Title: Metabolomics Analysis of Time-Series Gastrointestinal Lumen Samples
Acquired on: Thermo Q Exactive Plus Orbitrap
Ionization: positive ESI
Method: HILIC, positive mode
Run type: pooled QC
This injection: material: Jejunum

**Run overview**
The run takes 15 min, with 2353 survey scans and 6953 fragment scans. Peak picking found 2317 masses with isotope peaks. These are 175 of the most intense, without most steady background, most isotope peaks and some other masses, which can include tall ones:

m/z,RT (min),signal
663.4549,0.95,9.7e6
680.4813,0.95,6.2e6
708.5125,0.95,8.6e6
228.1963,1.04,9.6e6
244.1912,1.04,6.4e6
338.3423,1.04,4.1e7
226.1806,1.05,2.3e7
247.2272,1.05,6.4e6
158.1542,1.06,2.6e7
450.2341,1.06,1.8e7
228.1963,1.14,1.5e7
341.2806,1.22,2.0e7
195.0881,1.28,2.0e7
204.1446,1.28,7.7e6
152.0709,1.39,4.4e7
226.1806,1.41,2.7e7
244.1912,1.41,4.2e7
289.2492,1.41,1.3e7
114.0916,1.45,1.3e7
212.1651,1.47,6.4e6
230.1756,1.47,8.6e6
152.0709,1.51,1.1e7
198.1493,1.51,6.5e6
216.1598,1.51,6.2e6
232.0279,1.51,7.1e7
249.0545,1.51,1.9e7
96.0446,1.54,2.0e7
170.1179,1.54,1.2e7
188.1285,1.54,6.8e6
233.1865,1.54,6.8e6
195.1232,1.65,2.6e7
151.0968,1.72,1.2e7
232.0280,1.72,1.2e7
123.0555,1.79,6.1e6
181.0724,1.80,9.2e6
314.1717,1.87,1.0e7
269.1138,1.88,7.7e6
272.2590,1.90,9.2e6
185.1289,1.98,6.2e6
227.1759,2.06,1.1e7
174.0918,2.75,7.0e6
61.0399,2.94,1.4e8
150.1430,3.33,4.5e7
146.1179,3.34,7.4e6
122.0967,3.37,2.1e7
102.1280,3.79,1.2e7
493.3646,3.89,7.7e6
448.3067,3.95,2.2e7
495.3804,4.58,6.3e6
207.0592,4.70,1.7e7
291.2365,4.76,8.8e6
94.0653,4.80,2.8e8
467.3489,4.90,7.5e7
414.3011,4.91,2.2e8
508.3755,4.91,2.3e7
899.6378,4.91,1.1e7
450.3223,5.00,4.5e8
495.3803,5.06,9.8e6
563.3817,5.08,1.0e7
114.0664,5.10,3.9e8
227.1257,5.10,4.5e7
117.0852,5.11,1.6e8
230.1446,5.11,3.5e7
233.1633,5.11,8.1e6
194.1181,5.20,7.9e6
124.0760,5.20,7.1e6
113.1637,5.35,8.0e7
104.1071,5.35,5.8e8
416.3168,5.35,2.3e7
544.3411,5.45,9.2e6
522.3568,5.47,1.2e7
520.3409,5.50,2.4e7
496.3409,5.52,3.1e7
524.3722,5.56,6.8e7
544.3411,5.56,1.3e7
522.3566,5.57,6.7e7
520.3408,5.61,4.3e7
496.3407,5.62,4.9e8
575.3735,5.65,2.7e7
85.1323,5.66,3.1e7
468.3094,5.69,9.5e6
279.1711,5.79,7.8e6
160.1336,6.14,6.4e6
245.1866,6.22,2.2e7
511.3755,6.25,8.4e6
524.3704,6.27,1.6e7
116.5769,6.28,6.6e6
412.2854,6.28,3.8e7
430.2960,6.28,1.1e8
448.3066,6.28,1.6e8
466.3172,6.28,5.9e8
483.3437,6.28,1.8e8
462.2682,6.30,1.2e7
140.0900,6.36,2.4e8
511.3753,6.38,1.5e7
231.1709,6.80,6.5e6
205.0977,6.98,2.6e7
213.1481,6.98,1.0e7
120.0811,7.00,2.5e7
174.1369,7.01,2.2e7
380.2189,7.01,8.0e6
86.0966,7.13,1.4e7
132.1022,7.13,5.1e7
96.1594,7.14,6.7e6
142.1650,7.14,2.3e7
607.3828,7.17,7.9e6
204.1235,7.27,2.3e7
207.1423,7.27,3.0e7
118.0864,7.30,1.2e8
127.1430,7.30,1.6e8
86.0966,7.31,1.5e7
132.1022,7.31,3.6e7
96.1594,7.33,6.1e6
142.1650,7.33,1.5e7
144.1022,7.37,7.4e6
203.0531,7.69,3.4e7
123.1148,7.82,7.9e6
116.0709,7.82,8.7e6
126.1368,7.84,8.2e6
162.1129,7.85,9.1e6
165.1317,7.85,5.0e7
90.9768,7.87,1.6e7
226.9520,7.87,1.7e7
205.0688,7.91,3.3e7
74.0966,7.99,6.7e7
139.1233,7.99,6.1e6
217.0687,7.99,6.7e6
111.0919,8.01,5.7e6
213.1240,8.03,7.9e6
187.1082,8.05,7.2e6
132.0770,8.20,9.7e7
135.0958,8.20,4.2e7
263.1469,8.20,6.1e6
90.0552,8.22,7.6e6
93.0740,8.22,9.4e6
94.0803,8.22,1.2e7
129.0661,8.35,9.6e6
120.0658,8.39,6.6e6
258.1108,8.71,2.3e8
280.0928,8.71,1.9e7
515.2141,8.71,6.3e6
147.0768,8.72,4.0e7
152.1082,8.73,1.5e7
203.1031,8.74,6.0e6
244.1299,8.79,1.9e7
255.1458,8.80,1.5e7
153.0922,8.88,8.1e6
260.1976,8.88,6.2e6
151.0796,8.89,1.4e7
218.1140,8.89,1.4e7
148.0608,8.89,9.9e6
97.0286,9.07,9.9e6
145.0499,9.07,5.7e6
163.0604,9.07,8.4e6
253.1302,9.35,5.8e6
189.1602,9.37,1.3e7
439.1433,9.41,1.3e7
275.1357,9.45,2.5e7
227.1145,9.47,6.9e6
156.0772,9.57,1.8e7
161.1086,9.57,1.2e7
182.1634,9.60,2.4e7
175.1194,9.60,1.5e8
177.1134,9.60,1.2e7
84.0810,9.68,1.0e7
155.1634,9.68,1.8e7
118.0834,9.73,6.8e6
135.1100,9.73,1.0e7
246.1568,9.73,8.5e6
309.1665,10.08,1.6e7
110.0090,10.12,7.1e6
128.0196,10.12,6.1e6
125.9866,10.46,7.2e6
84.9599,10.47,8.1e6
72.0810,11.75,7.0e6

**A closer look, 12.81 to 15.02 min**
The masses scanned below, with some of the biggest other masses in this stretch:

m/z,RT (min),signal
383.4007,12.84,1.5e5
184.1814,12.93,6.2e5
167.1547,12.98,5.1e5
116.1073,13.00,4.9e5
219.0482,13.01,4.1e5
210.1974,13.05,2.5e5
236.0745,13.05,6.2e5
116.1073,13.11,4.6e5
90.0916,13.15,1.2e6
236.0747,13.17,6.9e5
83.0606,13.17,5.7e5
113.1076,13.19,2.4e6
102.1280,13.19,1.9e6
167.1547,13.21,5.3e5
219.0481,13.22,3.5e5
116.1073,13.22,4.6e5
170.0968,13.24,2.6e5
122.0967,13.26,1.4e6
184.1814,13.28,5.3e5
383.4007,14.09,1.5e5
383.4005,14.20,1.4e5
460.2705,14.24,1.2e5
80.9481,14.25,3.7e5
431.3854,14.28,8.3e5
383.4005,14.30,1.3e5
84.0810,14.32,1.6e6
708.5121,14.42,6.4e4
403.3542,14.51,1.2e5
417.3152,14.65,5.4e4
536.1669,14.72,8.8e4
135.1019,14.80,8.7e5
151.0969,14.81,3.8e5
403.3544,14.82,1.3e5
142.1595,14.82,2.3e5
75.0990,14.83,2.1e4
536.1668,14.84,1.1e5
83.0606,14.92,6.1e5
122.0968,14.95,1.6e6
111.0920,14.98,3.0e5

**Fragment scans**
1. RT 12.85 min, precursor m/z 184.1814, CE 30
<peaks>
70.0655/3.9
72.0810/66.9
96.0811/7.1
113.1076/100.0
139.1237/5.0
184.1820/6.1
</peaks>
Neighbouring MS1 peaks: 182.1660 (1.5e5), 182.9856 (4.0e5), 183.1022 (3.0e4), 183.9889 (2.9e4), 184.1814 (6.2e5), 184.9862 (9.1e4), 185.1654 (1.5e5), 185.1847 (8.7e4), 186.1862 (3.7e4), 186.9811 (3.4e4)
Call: Composition C10H22N3+; not identified further. Confidence 1.00.
Fragment ions:
184.1820: C10H22N3+ (precursor)
139.1237: C8H15N2+ loss of C2H7N
113.1076: C6H13N2+ loss of C4H9N
96.0811: C6H10N+ loss of C4H12N2
72.0810: C4H10N+

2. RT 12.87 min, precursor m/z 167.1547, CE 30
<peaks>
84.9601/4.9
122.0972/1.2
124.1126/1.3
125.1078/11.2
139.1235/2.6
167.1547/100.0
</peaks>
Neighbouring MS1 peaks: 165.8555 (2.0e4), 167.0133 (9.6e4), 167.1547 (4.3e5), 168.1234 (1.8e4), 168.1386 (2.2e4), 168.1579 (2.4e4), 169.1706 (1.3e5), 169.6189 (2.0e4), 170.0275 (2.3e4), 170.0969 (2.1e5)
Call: Composition C10H19N2+; not identified further. Confidence 0.99.
Fragment ions:
167.1547: C10H19N2+ (precursor)
139.1235: C8H15N2+ loss of C2H4
125.1078: C7H13N2+ loss of C3H6
124.1126: C8H14N+ loss of C2H5N
122.0972: C8H12N+ loss of C2H7N

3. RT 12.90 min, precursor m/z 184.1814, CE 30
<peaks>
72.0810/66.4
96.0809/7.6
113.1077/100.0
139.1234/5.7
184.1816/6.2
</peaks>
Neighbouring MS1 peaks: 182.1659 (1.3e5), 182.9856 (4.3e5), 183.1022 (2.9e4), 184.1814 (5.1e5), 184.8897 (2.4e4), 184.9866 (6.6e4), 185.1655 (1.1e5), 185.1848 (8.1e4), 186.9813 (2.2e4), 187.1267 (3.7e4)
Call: Composition C10H22N3+; not identified further. Confidence 1.00.
Fragment ions:
184.1816: C10H22N3+ (precursor)
139.1234: C8H15N2+ loss of C2H7N
113.1077: C6H13N2+ loss of C4H9N
96.0809: C6H10N+ loss of C4H12N2
72.0810: C4H10N+

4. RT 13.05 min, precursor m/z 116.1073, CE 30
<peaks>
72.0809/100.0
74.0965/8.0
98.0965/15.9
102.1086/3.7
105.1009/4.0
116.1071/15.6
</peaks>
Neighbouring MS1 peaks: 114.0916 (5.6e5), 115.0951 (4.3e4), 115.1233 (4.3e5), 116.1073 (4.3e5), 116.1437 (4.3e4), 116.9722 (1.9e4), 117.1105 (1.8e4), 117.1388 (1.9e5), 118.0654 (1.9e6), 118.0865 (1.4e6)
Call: Composition C6H14NO+; not identified further. Confidence 1.00.
Fragment ions:
116.1071: C6H14NO+ (precursor)
98.0965: C6H12N+ loss of H2O
74.0965: C4H12N+ loss of C2H2O
72.0809: C4H10N+ loss of C2H4O

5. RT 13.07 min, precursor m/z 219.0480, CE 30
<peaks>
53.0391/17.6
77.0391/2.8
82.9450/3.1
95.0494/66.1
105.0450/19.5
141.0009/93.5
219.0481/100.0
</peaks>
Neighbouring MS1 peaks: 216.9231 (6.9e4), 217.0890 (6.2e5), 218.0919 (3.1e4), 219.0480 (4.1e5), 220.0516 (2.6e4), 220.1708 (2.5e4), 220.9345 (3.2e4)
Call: Likely formula C12H10O2S ([M+H]+, ion C12H11O2S+). Confidence 1.00. Class: Benzene and substituted derivatives.
Candidates for C12H10O2S [M+H]+, with the chance of each:
Diphenylsulfone, O=S(=O)(c1ccccc1)c1ccccc1, p=0.47
none of these, p=0.53
Fragment ions:
219.0481: C12H11O2S+ (precursor)
141.0009: C6H5O2S+ loss of C6H6
95.0494: C6H7O+
53.0391: C4H5+

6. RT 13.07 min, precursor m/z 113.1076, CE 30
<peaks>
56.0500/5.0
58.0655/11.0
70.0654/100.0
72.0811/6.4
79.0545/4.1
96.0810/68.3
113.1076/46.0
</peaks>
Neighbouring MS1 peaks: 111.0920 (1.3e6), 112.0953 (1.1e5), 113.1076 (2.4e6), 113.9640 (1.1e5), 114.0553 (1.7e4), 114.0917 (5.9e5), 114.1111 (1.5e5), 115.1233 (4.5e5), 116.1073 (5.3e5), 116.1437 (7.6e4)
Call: Composition C6H13N2+; not identified further. Confidence 1.00.
Fragment ions:
113.1076: C6H13N2+ (precursor)
96.0810: C6H10N+ loss of NH3
72.0811: C4H10N+ loss of C2H3N
70.0654: C4H8N+ loss of C2H5N
58.0655: C3H8N+ loss of C3H5N
56.0500: C3H6N+ loss of C3H7N

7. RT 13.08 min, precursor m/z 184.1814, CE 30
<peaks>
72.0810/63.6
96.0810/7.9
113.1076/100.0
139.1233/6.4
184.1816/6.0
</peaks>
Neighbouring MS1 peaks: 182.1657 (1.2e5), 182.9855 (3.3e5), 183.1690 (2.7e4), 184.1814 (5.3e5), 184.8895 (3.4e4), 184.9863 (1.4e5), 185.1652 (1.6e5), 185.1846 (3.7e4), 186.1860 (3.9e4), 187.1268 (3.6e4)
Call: Composition C10H22N3+; not identified further. Confidence 1.00.
Fragment ions:
184.1816: C10H22N3+ (precursor)
139.1233: C8H15N2+ loss of C2H7N
113.1076: C6H13N2+ loss of C4H9N
96.0810: C6H10N+ loss of C4H12N2
72.0810: C4H10N+

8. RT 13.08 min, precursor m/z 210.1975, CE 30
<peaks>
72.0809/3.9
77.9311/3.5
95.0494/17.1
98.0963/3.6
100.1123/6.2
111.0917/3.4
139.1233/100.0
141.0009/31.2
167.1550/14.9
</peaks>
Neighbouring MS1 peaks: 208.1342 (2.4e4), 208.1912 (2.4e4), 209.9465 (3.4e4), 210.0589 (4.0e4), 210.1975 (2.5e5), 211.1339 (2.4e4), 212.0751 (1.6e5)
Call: Composition C12H24N3+; not identified further. Confidence 0.98.
Fragment ions:
167.1550: C10H19N2+ loss of C2H5N
139.1233: C8H15N2+ loss of C4H9N
100.1123: C6H14N+

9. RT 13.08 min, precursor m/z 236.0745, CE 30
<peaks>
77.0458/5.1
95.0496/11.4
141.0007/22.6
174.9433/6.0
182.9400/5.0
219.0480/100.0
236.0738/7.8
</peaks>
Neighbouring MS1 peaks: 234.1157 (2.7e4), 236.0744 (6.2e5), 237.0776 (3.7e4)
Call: [M+NH4]+ of C12H10O2S: Diphenylsulfone, O=S(=O)(c1ccccc1)c1ccccc1. Confidence 0.95.
Candidates for C12H10O2S [M+NH4]+, with the chance of each:
Diphenylsulfone, O=S(=O)(c1ccccc1)c1ccccc1, p=0.95
none of these, p=0.05
Fragment ions:
236.0738: C12H14NO2S+ (precursor)
219.0480: C12H11O2S+ loss of NH3
141.0007: C6H5O2S+ (piece *S(=O)(=O)c1ccccc1)
95.0496: C6H7O+

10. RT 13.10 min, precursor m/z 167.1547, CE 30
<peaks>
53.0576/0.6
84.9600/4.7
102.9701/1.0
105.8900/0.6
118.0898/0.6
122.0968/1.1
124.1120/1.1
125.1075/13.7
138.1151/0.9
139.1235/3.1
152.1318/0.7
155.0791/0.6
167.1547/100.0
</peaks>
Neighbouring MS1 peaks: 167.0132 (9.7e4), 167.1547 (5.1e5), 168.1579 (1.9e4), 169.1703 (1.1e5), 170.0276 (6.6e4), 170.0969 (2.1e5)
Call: Composition C10H19N2+; not identified further. Confidence 0.99.
Fragment ions:
167.1547: C10H19N2+ (precursor)
139.1235: C8H15N2+ loss of C2H4
125.1075: C7H13N2+ loss of C3H6
124.1120: C8H14N+ loss of C2H5N
122.0968: C8H12N+ loss of C2H7N

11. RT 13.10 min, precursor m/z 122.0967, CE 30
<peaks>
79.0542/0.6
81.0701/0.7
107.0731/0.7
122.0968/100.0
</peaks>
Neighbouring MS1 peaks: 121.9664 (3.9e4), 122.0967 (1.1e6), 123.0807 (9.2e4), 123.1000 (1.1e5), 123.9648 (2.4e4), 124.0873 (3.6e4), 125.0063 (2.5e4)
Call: Composition C8H12N+; not identified further. Confidence 1.00.
Fragment ions:
122.0968: C8H12N+ (precursor)
107.0731: C7H9N+•
81.0701: C6H9+ loss of C2H3N
79.0542: C6H7+ loss of C2H5N

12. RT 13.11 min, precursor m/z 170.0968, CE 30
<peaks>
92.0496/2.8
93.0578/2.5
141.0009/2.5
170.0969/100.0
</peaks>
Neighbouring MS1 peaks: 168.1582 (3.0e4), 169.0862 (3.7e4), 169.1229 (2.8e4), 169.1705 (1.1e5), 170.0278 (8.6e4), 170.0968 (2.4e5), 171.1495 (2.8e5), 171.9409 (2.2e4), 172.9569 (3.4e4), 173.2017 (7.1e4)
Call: Composition C12H12N+; not identified further. Confidence 1.00.
Fragment ions:
170.0969: C12H12N+ (precursor)
93.0578: C6H7N+•
92.0496: C6H6N+ loss of C6H6

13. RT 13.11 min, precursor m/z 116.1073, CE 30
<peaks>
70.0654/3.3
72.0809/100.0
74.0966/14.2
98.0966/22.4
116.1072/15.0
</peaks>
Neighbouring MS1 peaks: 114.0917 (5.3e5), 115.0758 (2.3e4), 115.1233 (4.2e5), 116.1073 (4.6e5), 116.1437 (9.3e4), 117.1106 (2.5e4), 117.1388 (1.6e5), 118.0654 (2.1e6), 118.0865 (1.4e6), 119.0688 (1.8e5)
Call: Composition C6H14NO+; not identified further. Confidence 1.00.
Fragment ions:
116.1072: C6H14NO+ (precursor)
98.0966: C6H12N+ loss of H2O
74.0966: C4H12N+ loss of C2H2O
72.0809: C4H10N+ loss of C2H4O

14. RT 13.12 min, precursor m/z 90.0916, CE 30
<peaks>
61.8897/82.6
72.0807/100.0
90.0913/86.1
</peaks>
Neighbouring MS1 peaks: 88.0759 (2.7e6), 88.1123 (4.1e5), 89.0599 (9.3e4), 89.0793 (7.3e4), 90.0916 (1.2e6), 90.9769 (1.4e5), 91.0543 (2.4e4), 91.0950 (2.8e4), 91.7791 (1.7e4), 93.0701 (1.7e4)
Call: Likely formula C4H11NO ([M+H]+, ion C4H12NO+). Confidence 0.93.
Candidates for C4H11NO [M+H]+, with the chance of each:
Dimethylethanolamine, CN(C)CCO, p=0.20
2-(ethylamino)ethanol, CCNCCO, p=0.05
none of these, p=0.75
Fragment ions:
90.0913: C4H12NO+ (precursor)
72.0807: C4H10N+ loss of H2O

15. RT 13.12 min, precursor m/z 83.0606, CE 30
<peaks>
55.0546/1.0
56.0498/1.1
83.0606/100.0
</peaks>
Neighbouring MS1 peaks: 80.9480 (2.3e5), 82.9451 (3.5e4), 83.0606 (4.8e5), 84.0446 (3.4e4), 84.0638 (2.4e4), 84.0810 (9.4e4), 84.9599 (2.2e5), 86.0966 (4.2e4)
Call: Likely formula C4H6N2 ([M+H]+, ion C4H7N2+). Confidence 0.93.
Candidates for C4H6N2 [M+H]+, with the chance of each:
Fomepizole, Cc1cn[nH]c1, p=0.35
4-methylimidazole, Cc1cnc[nH]1, p=0.05
N-methylpyrazole, Cn1cccn1, p=0.04
5-methyl-1H-pyrazole, Cc1ccn[nH]1, p=0.03
1-Methylimidazole, Cn1ccnc1, p=0.03
none of these, p=0.50
Fragment ions:
83.0606: C4H7N2+ (precursor)
56.0498: C3H6N+ loss of HCN

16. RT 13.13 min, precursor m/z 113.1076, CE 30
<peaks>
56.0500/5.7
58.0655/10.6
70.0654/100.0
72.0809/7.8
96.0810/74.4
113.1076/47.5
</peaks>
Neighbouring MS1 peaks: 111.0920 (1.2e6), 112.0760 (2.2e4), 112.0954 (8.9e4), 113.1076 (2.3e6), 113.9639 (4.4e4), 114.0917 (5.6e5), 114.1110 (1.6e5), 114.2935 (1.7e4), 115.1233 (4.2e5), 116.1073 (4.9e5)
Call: Composition C6H13N2+; not identified further. Confidence 1.00.
Fragment ions:
113.1076: C6H13N2+ (precursor)
96.0810: C6H10N+ loss of NH3
72.0809: C4H10N+ loss of C2H3N
70.0654: C4H8N+ loss of C2H5N
58.0655: C3H8N+ loss of C3H5N
56.0500: C3H6N+ loss of C3H7N

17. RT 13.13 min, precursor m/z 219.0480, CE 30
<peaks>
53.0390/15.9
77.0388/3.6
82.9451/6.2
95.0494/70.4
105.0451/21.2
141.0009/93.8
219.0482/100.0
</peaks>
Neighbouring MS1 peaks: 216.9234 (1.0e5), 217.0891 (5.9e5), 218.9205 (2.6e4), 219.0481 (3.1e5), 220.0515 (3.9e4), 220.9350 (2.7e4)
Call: Likely formula C12H10O2S ([M+H]+, ion C12H11O2S+). Confidence 1.00. Class: Benzene and substituted derivatives.
Candidates for C12H10O2S [M+H]+, with the chance of each:
Diphenylsulfone, O=S(=O)(c1ccccc1)c1ccccc1, p=0.47
none of these, p=0.53
Fragment ions:
219.0482: C12H11O2S+ (precursor)
141.0009: C6H5O2S+ loss of C6H6
95.0494: C6H7O+
53.0390: C4H5+

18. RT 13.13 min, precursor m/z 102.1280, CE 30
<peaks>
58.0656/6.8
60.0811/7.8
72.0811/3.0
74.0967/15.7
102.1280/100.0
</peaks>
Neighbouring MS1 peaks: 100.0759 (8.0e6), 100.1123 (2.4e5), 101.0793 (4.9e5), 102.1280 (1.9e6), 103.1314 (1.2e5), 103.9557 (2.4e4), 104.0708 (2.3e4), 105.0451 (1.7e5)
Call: Likely formula C6H15N ([M+H]+, ion C6H16N+). Confidence 0.97. Class: Organonitrogen compounds.
Candidates for C6H15N [M+H]+, with the chance of each:
Dipropylamine, CCCNCCC, p=0.39
Triethylamine, CCN(CC)CC, p=0.07
none of these, p=0.54
Fragment ions:
102.1280: C6H16N+ (precursor)
74.0967: C4H12N+ loss of C2H4
72.0811: C4H10N+ loss of C2H6
60.0811: C3H10N+ loss of C3H6
58.0656: C3H8N+ loss of C3H8

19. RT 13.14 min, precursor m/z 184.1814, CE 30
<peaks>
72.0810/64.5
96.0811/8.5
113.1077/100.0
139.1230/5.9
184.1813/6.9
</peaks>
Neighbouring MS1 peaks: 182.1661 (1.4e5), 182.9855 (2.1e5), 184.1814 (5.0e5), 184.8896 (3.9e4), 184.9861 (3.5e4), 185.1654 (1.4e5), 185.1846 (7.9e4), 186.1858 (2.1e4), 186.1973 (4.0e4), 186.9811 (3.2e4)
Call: Composition C10H22N3+; not identified further. Confidence 1.00.
Fragment ions:
184.1813: C10H22N3+ (precursor)
139.1230: C8H15N2+ loss of C2H7N
113.1077: C6H13N2+ loss of C4H9N
96.0811: C6H10N+ loss of C4H12N2
72.0810: C4H10N+

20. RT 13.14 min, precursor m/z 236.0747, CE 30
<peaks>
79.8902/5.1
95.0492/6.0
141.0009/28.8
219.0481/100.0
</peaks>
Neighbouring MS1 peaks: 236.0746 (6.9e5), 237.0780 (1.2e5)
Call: [M+NH4]+ of C12H10O2S: Diphenylsulfone, O=S(=O)(c1ccccc1)c1ccccc1. Confidence 0.95.
Candidates for C12H10O2S [M+NH4]+, with the chance of each:
Diphenylsulfone, O=S(=O)(c1ccccc1)c1ccccc1, p=0.95
none of these, p=0.05
Fragment ions:
219.0481: C12H11O2S+ loss of NH3
141.0009: C6H5O2S+ (piece *S(=O)(=O)c1ccccc1)
95.0492: C6H7O+

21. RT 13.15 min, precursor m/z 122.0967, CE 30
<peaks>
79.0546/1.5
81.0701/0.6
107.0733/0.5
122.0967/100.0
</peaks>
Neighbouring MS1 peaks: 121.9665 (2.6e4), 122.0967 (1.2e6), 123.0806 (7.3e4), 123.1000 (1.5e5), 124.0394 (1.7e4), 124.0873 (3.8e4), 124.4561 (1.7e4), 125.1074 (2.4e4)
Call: Composition C8H12N+; not identified further. Confidence 1.00.
Fragment ions:
122.0967: C8H12N+ (precursor)
107.0733: C7H9N+•
81.0701: C6H9+ loss of C2H3N
79.0546: C6H7+ loss of C2H5N

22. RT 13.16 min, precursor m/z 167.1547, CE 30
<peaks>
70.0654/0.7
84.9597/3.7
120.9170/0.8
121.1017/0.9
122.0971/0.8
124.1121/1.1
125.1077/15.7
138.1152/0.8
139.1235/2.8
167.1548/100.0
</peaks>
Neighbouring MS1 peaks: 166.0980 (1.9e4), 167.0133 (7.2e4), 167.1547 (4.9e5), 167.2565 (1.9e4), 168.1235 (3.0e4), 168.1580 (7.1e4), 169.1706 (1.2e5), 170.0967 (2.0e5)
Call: Composition C10H19N2+; not identified further. Confidence 0.99.
Fragment ions:
167.1548: C10H19N2+ (precursor)
139.1235: C8H15N2+ loss of C2H4
125.1077: C7H13N2+ loss of C3H6
124.1121: C8H14N+ loss of C2H5N
122.0971: C8H12N+ loss of C2H7N
121.1017: C9H13+ loss of CH6N2
70.0654: C4H8N+ loss of C6H11N

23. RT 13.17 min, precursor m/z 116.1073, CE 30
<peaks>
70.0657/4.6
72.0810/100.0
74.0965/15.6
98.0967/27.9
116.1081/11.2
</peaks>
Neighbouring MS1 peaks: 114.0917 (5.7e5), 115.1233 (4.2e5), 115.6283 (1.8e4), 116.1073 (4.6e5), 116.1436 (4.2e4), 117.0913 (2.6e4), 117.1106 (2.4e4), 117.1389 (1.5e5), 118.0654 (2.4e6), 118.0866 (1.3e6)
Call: Composition C6H14NO+; not identified further. Confidence 1.00.
Fragment ions:
116.1081: C6H14NO+ (precursor)
98.0967: C6H12N+ loss of H2O
74.0965: C4H12N+ loss of C2H2O
72.0810: C4H10N+ loss of C2H4O
70.0657: C4H8N+ loss of C2H6O

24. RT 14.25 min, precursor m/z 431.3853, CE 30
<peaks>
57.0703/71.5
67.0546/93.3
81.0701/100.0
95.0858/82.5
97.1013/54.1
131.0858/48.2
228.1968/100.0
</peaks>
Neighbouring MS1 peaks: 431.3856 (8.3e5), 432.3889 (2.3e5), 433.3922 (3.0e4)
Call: Formula only (level 4): ion C24H51N2O4+; adduct uncertain.
Fragment ions:
228.1968: C13H26NO2+
131.0858: C10H11+
97.1013: C7H13+
95.0858: C7H11+
81.0701: C6H9+
67.0546: C5H7+
57.0703: C4H9+

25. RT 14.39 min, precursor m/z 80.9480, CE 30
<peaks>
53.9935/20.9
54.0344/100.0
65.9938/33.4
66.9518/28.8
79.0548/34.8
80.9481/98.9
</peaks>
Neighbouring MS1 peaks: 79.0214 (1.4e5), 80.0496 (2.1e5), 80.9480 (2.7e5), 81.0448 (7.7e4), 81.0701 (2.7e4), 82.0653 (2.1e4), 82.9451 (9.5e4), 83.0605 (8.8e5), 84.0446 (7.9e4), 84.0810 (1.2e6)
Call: Unknown.

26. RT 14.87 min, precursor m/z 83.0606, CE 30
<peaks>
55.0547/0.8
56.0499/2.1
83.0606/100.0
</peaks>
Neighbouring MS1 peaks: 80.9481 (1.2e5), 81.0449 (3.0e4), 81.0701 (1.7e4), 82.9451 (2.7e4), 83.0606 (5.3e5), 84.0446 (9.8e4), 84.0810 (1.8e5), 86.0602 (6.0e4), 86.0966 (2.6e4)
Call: Likely formula C4H6N2 ([M+H]+, ion C4H7N2+). Confidence 0.93.
Candidates for C4H6N2 [M+H]+, with the chance of each:
Fomepizole, Cc1cn[nH]c1, p=0.35
4-methylimidazole, Cc1cnc[nH]1, p=0.05
N-methylpyrazole, Cn1cccn1, p=0.04
5-methyl-1H-pyrazole, Cc1ccn[nH]1, p=0.03
1-Methylimidazole, Cn1ccnc1, p=0.03
none of these, p=0.50
Fragment ions:
83.0606: C4H7N2+ (precursor)
56.0499: C3H6N+ loss of HCN

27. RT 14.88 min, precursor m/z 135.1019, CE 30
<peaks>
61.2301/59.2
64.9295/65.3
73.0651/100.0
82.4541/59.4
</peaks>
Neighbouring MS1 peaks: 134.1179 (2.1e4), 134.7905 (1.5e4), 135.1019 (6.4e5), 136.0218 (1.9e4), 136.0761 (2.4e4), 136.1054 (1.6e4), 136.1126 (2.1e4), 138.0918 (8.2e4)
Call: Composition C6H15O3+; not identified further. A better scan would help confirm this. Much of the strong signal is not assigned to this ion.

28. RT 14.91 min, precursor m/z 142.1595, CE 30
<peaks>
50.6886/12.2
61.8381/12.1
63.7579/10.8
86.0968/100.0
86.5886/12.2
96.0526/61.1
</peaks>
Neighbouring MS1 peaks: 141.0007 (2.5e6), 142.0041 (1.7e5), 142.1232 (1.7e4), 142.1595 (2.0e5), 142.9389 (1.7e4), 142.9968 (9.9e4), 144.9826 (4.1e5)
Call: Composition C9H20N+; not identified further. Much of the strong signal is not assigned to this ion.

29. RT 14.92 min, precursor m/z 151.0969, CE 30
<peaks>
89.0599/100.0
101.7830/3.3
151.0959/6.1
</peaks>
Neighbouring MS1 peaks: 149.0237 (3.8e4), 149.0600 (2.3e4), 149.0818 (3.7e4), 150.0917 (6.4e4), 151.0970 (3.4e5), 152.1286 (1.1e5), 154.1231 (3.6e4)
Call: Likely formula C6H14O4 ([M+H]+, ion C6H15O4+). A better scan would help confirm this. Confidence 0.76.
Candidates for C6H14O4 [M+H]+, with the chance of each:
Triethylene glycol, OCCOCCOCCO, p=0.37
none of these, p=0.63
Fragment ions:
151.0959: C6H15O4+ (precursor)
89.0599: C4H9O2+ loss of C2H6O2

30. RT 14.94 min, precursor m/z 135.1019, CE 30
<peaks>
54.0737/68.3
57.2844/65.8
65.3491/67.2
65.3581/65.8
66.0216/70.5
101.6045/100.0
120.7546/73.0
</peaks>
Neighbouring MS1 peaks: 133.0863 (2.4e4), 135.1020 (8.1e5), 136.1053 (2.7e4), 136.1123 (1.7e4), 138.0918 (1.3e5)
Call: Composition C6H15O3+; not identified further. A better scan would help confirm this. Much of the strong signal is not assigned to this ion.

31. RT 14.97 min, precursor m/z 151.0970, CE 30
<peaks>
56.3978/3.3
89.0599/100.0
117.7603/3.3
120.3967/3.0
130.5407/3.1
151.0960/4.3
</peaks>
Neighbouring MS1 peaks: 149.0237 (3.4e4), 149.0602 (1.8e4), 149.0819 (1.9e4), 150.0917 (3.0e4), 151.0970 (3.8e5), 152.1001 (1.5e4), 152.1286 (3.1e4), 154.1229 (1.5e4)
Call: [M+H]+ of C6H14O4, probably Triethylene glycol, OCCOCCOCCO. Confidence 0.77. Class: Organooxygen compounds. A better scan would help confirm this.
Candidates for C6H14O4 [M+H]+, with the chance of each:
Triethylene glycol, OCCOCCOCCO, p=0.77
none of these, p=0.23
Fragment ions:
151.0960: C6H15O4+ (precursor)
89.0599: C4H9O2+ (piece *CCOCCO)

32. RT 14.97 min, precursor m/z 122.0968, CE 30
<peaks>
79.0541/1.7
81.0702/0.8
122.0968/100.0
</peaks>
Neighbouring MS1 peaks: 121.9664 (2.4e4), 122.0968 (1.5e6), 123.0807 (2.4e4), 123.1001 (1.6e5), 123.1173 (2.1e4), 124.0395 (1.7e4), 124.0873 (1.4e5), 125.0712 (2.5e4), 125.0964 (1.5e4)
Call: Composition C8H12N+; not identified further. A better scan would help confirm this. Confidence 0.98.
Fragment ions:
122.0968: C8H12N+ (precursor)
81.0702: C6H9+ loss of C2H3N
79.0541: C6H7+ loss of C2H5N

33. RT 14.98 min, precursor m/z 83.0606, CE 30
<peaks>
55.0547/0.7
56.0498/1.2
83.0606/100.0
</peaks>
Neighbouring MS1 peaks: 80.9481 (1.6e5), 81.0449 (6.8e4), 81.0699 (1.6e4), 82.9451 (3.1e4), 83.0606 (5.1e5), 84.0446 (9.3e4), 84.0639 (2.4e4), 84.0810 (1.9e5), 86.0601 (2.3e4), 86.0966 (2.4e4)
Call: Likely formula C4H6N2 ([M+H]+, ion C4H7N2+). Confidence 0.93.
Candidates for C4H6N2 [M+H]+, with the chance of each:
Fomepizole, Cc1cn[nH]c1, p=0.35
4-methylimidazole, Cc1cnc[nH]1, p=0.05
N-methylpyrazole, Cn1cccn1, p=0.04
5-methyl-1H-pyrazole, Cc1ccn[nH]1, p=0.03
1-Methylimidazole, Cn1ccnc1, p=0.03
none of these, p=0.50
Fragment ions:
83.0606: C4H7N2+ (precursor)
56.0498: C3H6N+ loss of HCN

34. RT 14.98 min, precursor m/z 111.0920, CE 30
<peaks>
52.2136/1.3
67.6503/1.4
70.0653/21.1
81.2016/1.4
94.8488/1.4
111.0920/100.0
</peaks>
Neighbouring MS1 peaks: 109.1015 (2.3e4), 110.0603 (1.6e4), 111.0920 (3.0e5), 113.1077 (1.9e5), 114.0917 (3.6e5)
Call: Composition C6H11N2+; not identified further. A better scan would help confirm this. Confidence 0.97.
Fragment ions:
111.0920: C6H11N2+ (precursor)
70.0653: C4H8N+ loss of C2H3N

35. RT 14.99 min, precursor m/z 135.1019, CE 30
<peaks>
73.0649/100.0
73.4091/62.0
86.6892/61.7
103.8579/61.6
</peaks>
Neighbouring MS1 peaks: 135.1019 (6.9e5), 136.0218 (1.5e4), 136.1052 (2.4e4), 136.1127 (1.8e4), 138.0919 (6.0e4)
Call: Composition C6H15O3+; not identified further. A better scan would help confirm this. Much of the strong signal is not assigned to this ion.

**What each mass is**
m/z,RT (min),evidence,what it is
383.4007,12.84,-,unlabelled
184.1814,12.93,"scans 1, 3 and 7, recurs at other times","C10H22N3+ (perhaps background, or a peak's tail)"
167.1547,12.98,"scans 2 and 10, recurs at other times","C10H19N2+ (perhaps background, or a peak's tail)"
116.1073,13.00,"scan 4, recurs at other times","C6H14NO+ (perhaps background, or a peak's tail)"
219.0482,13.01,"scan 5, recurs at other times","probably C12H10O2S [M+H]+ (perhaps background, or a peak's tail)"
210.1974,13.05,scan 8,C12H24N3+
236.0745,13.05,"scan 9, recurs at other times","Diphenylsulfone, C12H10O2S [M+NH4]+, usually a lab contaminant (perhaps background, or a peak's tail)"
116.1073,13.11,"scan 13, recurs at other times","C6H14NO+ (perhaps background, or a peak's tail)"
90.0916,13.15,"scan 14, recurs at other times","probably C4H11NO [M+H]+ (perhaps background, or a peak's tail)"
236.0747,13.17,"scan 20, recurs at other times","Diphenylsulfone, C12H10O2S [M+NH4]+, usually a lab contaminant (perhaps background, or a peak's tail)"
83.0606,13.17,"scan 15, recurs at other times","probably C4H6N2 [M+H]+ (perhaps background, or a peak's tail)"
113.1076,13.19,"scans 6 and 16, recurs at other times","C6H13N2+ (perhaps background, or a peak's tail)"
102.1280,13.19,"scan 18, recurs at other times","probably C6H15N [M+H]+ (perhaps background, or a peak's tail)"
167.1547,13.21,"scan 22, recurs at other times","C10H19N2+ (perhaps background, or a peak's tail)"
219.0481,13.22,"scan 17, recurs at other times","probably C12H10O2S [M+H]+ (perhaps background, or a peak's tail)"
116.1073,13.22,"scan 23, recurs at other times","C6H14NO+ (perhaps background, or a peak's tail)"
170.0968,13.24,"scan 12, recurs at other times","C12H12N+ (perhaps background, or a peak's tail)"
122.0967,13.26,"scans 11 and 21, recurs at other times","C8H12N+ (perhaps background, or a peak's tail)"
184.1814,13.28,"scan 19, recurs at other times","C10H22N3+ (perhaps background, or a peak's tail)"
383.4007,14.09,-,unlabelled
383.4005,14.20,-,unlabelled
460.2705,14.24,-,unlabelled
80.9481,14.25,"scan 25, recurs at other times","unlabelled (perhaps background, or a peak's tail)"
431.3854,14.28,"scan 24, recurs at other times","C24H51N2O4+ (perhaps background, or a peak's tail)"
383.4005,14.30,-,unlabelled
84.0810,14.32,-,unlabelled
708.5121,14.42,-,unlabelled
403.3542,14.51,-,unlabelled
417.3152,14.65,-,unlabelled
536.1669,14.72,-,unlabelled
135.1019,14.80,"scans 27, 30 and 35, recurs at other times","probably C6H15O3+ (the spectrum may be mixed) (perhaps background, or a peak's tail)"
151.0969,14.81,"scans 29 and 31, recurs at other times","likely Triethylene glycol, C6H14O4 [M+H]+, usually a lab contaminant (perhaps background, or a peak's tail)"
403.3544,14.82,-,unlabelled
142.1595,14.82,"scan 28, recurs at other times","probably C9H20N+ (the spectrum may be mixed) (perhaps background, or a peak's tail)"
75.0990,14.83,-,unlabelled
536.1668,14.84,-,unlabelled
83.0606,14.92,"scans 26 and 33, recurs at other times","probably C4H6N2 [M+H]+ (perhaps background, or a peak's tail)"
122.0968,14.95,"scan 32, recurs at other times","probably C8H12N+ (perhaps background, or a peak's tail)"
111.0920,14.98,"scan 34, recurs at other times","probably C6H11N2+ (perhaps background, or a peak's tail)"